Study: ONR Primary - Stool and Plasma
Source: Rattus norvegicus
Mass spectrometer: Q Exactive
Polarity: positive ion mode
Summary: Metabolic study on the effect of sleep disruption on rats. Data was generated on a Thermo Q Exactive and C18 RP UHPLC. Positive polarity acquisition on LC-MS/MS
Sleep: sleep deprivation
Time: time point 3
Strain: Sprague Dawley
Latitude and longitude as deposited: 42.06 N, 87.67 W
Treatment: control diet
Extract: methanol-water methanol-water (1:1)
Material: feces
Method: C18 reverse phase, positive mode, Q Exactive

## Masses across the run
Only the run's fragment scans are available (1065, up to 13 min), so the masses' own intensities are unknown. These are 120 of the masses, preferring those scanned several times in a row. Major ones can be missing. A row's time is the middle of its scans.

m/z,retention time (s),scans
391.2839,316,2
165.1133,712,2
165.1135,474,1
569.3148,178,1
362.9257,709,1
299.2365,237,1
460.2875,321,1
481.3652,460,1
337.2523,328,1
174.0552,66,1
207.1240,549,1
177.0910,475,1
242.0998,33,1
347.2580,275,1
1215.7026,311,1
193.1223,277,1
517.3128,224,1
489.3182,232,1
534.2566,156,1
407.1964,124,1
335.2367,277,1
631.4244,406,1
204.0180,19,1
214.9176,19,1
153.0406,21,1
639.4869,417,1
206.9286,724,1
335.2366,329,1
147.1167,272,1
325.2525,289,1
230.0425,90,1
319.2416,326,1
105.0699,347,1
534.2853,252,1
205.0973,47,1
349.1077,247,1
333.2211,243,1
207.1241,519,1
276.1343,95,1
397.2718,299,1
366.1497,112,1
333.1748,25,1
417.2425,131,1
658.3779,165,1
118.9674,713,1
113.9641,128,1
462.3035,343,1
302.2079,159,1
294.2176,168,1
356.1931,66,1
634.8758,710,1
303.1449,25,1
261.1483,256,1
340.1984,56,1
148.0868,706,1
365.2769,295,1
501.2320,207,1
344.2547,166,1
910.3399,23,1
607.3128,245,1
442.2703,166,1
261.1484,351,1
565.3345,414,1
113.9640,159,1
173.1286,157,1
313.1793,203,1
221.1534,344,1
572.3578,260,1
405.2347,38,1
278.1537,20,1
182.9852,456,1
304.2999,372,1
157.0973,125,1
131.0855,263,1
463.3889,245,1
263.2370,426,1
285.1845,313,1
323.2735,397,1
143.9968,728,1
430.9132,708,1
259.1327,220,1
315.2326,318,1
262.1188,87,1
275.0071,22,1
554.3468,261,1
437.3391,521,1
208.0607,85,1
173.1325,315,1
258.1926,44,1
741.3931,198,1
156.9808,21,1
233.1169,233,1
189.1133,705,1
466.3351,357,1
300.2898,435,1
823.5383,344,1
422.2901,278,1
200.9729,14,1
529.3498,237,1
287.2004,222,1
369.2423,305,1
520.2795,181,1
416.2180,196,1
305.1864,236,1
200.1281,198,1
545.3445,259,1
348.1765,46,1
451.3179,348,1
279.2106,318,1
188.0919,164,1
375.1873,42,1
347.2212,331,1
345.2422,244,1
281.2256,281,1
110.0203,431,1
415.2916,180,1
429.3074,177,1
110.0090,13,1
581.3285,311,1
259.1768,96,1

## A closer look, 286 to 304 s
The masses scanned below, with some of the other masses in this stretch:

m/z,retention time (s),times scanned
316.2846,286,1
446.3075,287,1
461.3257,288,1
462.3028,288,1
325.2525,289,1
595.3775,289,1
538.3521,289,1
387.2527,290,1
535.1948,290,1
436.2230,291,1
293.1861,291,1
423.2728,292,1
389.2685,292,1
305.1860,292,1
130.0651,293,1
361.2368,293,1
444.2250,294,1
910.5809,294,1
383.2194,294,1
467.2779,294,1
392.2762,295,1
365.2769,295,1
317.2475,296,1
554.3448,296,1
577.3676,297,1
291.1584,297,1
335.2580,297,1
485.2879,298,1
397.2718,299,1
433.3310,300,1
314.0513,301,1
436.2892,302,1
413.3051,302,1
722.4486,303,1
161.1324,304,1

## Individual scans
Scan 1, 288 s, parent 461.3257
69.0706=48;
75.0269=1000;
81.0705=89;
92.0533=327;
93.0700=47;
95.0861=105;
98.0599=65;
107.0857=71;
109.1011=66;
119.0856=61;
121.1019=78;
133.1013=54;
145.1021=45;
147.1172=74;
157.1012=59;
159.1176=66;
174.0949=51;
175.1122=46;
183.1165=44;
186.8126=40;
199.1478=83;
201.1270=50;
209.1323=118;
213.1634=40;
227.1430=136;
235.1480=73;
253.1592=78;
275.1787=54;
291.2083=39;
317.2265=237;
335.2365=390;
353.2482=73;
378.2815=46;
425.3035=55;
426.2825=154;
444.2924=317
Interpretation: Fragments with one fitting formula: 159.1176 C12H15+, 157.1012 C12H13+, 147.1172 C11H15+, 133.1013 C10H13+, 121.1019 C9H13+, 119.0856 C9H11+, 109.1011 C8H13+, 107.0857 C8H11+, 98.0599 C5H8NO+, 95.0861 C7H11+, 81.0705 C6H9+.

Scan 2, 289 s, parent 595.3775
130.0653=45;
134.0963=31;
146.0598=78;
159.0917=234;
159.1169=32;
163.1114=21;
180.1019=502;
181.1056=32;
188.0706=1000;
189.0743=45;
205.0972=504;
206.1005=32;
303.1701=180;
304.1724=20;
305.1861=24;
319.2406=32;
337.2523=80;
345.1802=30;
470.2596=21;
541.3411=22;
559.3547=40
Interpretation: [M+H]+ of C35H50N2O6; probably Trp-CA, CC(CCC(=O)NC(Cc1c[nH]c2ccccc12)C(=O)O)C1CCC2C3C(O)CC4CC(O)CCC4(C)C3CC(O)C12C or a near isomer.
Possible structures for C35H50N2O6 [M+H]+ (probability):
  Trp-CA, CC(CCC(=O)NC(Cc1c[nH]c2ccccc12)C(=O)O)C1CCC2C3C(O)CC4CC(O)CCC4(C)C3CC(O)C12C, p=21%
  something else, p=79%
Annotated peaks:
  m/z 337.2523 C24H33O+
  m/z 303.1701 C17H23N2O3+
  m/z 205.0972 C11H13N2O2+
  m/z 188.0706 C11H10NO2+
  m/z 180.1019 C10H14NO2+
  m/z 159.0917 C10H11N2+
  m/z 146.0598 C9H8NO+
  m/z 130.0653 C9H8N+

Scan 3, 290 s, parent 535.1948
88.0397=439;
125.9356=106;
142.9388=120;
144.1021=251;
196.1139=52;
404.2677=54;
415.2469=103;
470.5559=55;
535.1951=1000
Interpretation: Fragments with one fitting formula: 144.1021 C7H14NO2+, 88.0397 C3H6NO2+.

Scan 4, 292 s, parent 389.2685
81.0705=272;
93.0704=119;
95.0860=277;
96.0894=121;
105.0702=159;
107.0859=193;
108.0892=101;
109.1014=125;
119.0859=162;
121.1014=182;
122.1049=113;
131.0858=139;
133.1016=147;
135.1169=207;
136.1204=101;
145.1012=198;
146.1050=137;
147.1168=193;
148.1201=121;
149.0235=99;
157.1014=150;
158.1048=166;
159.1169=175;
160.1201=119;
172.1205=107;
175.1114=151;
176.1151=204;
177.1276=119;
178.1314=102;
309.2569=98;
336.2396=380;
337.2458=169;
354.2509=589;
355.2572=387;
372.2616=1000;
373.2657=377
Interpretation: Best ion formula, uncertain: C24H37O4+. Much of the strong signal is not assigned to this ion.

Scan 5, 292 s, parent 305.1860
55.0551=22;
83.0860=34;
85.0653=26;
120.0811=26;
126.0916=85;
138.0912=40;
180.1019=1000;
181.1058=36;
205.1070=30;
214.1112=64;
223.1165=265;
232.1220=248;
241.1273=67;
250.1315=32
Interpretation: Likely formula C17H24N2O3 ([M+H]+, ion C17H25N2O3+). This scan alone may not settle the call.
Annotated peaks:
  m/z 180.1019 C10H14NO2+
  m/z 126.0916 C7H12NO+

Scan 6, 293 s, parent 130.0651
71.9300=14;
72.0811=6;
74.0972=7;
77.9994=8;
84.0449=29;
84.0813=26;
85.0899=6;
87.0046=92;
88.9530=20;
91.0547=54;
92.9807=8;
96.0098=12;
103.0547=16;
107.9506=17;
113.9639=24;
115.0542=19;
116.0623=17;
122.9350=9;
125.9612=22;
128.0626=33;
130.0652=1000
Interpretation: Best ion formula, uncertain: C9H8N+.

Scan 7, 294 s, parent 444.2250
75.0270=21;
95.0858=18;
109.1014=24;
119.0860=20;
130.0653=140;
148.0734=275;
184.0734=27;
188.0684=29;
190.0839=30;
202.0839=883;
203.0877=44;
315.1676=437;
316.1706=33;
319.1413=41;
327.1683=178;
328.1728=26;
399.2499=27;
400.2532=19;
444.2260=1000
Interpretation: Best ion formula, uncertain: C25H31N3NaO3+. Likely class: Indoles and derivatives.
Annotated peaks:
  m/z 444.2260 precursor
  m/z 327.1683 C17H24N2NaO3+
  m/z 319.1413 C18H20N2NaO2+
  m/z 315.1676 C16H24N2NaO3+
  m/z 202.0839 C10H13NNaO2+
  m/z 148.0734 C7H11NNaO+
  m/z 130.0653 C9H8N+

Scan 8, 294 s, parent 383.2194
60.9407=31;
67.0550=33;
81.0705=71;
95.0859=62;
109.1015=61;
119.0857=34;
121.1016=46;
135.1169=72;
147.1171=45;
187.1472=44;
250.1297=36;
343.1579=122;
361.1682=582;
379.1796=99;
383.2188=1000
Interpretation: Best ion formula, uncertain: C22H32NaO4+.

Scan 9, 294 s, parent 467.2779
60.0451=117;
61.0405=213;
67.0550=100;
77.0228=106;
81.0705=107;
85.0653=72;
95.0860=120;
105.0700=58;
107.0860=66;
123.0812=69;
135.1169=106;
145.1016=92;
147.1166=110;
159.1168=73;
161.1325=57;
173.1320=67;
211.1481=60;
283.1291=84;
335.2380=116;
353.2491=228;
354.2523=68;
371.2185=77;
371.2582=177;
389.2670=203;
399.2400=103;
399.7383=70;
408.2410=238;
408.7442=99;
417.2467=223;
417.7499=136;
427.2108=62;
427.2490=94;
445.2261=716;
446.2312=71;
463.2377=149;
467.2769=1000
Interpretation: Best ion formula, uncertain: C27H40NaO5+. This ion alone may not settle the call.

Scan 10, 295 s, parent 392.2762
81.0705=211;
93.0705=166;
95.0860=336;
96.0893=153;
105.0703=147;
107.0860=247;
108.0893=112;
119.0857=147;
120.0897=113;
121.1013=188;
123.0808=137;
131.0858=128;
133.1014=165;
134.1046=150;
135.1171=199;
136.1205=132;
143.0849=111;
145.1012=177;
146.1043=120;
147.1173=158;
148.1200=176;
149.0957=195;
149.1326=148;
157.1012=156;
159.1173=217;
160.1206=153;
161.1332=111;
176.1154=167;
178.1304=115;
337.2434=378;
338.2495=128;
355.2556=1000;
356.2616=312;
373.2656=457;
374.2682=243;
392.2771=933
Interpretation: Fragments with one fitting formula: 161.1332 C12H17+, 159.1173 C12H15+, 157.1012 C12H13+, 149.1326 C11H17+, 147.1173 C11H15+, 145.1012 C11H13+, 135.1171 C10H15+, 133.1014 C10H13+, 131.0858 C10H11+, 123.0808 C8H11O+, 121.1013 C9H13+, 119.0857 C9H11+, 107.0860 C8H11+, 105.0703 C8H9+, 95.0860 C7H11+, 93.0705 C7H9+, 81.0705 C6H9+.

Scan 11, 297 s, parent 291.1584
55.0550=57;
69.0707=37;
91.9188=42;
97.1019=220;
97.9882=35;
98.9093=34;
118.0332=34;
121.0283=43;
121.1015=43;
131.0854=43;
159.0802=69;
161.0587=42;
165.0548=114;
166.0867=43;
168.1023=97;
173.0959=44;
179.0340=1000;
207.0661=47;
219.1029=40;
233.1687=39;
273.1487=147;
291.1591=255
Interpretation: Best ion formula, uncertain: C17H23O4+.
Annotated peaks:
  m/z 291.1591 precursor
  m/z 273.1487 C17H21O3+ (loss of H2O)
  m/z 207.0661 C11H11O4+ (loss of C6H12)
  m/z 179.0340 C9H7O4+
  m/z 173.0959 C12H13O+
  m/z 165.0548 C9H9O3+
  m/z 159.0802 C11H11O+
  m/z 131.0854 C10H11+
  m/z 121.1015 C9H13+
  m/z 121.0283 C7H5O2+
  m/z 97.1019 C7H13+
  m/z 55.0550 C4H7+

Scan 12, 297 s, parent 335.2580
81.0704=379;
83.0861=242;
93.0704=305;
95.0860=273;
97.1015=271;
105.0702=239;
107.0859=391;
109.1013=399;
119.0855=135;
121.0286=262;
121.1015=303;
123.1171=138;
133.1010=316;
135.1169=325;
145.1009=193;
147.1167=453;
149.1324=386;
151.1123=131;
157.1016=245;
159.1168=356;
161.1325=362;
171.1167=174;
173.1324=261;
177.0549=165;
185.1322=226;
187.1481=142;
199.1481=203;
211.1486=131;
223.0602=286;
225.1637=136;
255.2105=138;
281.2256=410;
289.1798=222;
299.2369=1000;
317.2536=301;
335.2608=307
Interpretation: Tentatively 11-Keto-pregnanediol, CC(O)C1CCC2C3CCC4CC(O)CCC4(C)C3C(=O)CC12C or a related isomer (C21H34O3, [M+H]+). Likely class: Steroids and steroid derivatives.
Possible structures for C21H34O3 [M+H]+ (probability):
  11-Keto-pregnanediol, CC(O)C1CCC2C3CCC4CC(O)CCC4(C)C3C(=O)CC12C, p=11%
  something else, p=89%
Annotated peaks:
  m/z 335.2608 precursor
  m/z 299.2369 C21H31O+ (loss of 2 H2O)
  m/z 281.2256 C21H29+ (loss of 3 H2O)
  m/z 255.2105 C19H27+
  m/z 187.1481 C14H19+
  m/z 173.1324 C13H17+
  m/z 171.1167 C13H15+
  m/z 161.1325 C12H17+
  m/z 159.1168 C12H15+
  m/z 157.1016 C12H13+
  m/z 151.1123 C10H15O+
  m/z 149.1324 C11H17+
  m/z 147.1167 C11H15+
  m/z 145.1009 C11H13+
  m/z 135.1169 C10H15+
  m/z 133.1010 C10H13+
  m/z 123.1171 C9H15+
  m/z 121.1015 C9H13+
  m/z 121.0286 C7H5O2+
  m/z 119.0855 C9H11+
  m/z 109.1013 C8H13+
  m/z 107.0859 C8H11+
  m/z 105.0702 C8H9+
  m/z 97.1015 C7H13+
  m/z 95.0860 C7H11+
  m/z 93.0704 C7H9+
  m/z 83.0861 C6H11+
  m/z 81.0704 C6H9+

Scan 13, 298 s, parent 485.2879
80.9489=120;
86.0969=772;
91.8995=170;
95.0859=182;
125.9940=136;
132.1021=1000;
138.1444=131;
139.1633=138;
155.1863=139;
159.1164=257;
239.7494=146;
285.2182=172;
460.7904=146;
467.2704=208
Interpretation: Fragments with one fitting formula: 159.1164 C12H15+, 132.1021 C6H14NO2+, 95.0859 C7H11+, 86.0969 C5H12N+. Possible markers: 86.0969 (leucine or isoleucine immonium).

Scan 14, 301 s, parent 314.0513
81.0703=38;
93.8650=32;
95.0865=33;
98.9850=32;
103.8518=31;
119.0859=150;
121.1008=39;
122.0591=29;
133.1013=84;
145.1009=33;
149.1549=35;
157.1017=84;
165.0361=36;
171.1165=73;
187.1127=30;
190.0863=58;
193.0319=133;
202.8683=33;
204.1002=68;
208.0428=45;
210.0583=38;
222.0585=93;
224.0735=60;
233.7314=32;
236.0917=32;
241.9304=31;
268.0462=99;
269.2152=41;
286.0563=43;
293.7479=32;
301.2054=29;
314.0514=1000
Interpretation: Best ion formula, uncertain: C13H16NO4S2+. This scan alone may not settle the call.
Possible structures for C13H15NO4S2 [M+H]+ (probability):
  Rentiapril, O=C(O)C1CSC(c2ccccc2O)N1C(=O)CCS, p=18%
  something else, p=82%
Annotated peaks:
  m/z 314.0514 precursor
  m/z 286.0563 C12H16NO3S2+ (loss of CO)
  m/z 268.0462 C12H14NO2S2+ (loss of CH2O2)
  m/z 236.0917 C12H14NO4+ (loss of CH2S2)
  m/z 224.0735 C11H14NO2S+ (loss of C2H2O2S)
  m/z 222.0585 C11H12NO2S+ (loss of C2H4O2S)
  m/z 210.0583 C10H12NO2S+
  m/z 208.0428 C10H10NO2S+
  m/z 193.0319 C10H9O2S+
  m/z 190.0863 C11H12NO2+
  m/z 171.1165 C13H15+
  m/z 165.0361 C9H9OS+
  m/z 157.1017 C12H13+
  m/z 145.1009 C11H13+
  m/z 133.1013 C10H13+
  m/z 121.1008 C9H13+
  m/z 119.0859 C9H11+
  m/z 95.0865 C7H11+
  m/z 81.0703 C6H9+

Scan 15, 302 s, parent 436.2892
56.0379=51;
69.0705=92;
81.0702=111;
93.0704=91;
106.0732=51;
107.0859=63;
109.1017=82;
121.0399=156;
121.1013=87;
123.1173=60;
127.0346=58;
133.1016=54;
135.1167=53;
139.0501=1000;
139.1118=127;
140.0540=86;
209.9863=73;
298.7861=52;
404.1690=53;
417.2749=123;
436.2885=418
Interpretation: Fragments with one fitting formula: 139.1118 C9H15O+, 139.0501 C6H7N2O2+, 135.1167 C10H15+, 133.1016 C10H13+, 123.1173 C9H15+, 121.1013 C9H13+, 109.1017 C8H13+, 107.0859 C8H11+, 93.0704 C7H9+, 81.0702 C6H9+, 69.0705 C5H9+.

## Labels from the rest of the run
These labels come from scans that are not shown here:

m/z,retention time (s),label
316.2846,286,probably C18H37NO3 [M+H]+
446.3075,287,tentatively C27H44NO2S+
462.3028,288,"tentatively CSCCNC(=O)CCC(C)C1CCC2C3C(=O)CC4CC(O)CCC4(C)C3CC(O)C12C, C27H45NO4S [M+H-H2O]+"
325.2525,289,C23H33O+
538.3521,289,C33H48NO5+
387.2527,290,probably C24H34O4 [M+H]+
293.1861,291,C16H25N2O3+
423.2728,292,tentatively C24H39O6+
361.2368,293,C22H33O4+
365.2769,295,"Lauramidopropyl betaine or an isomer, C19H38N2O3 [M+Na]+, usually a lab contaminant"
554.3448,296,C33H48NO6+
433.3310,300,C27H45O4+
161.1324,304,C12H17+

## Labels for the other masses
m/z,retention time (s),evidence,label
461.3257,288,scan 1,no label
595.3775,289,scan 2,"likely Trp-CA or an isomer, C35H50N2O6 [M+H]+"
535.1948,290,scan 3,no label
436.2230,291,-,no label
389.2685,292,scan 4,tentatively C24H37O4+ (the spectrum may be mixed)
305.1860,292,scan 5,probably C17H24N2O3 [M+H]+
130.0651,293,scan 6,tentatively C9H8N+
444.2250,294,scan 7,tentatively C25H31N3NaO3+
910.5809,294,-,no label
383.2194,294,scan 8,tentatively C22H32NaO4+
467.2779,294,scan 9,tentatively C27H40NaO5+
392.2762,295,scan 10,no label
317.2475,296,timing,probably [M+H-H2O]+ of the molecule that gives 335.2580 (tentatively 11-Keto-pregnanediol or an isomer)
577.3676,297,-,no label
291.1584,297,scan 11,tentatively C17H23O4+
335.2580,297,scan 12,"tentatively 11-Keto-pregnanediol or an isomer, C21H34O3 [M+H]+"
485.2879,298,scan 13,no label
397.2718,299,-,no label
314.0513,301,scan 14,tentatively C13H16NO4S2+
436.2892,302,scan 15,no label
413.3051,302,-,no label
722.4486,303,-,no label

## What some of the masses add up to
- At 297 s, 2 masses probably come from one molecule, tentatively 11-Keto-pregnanediol or an isomer (C21H34O3): 335.2580 [M+H]+ and 317.2475 [M+H-H2O]+.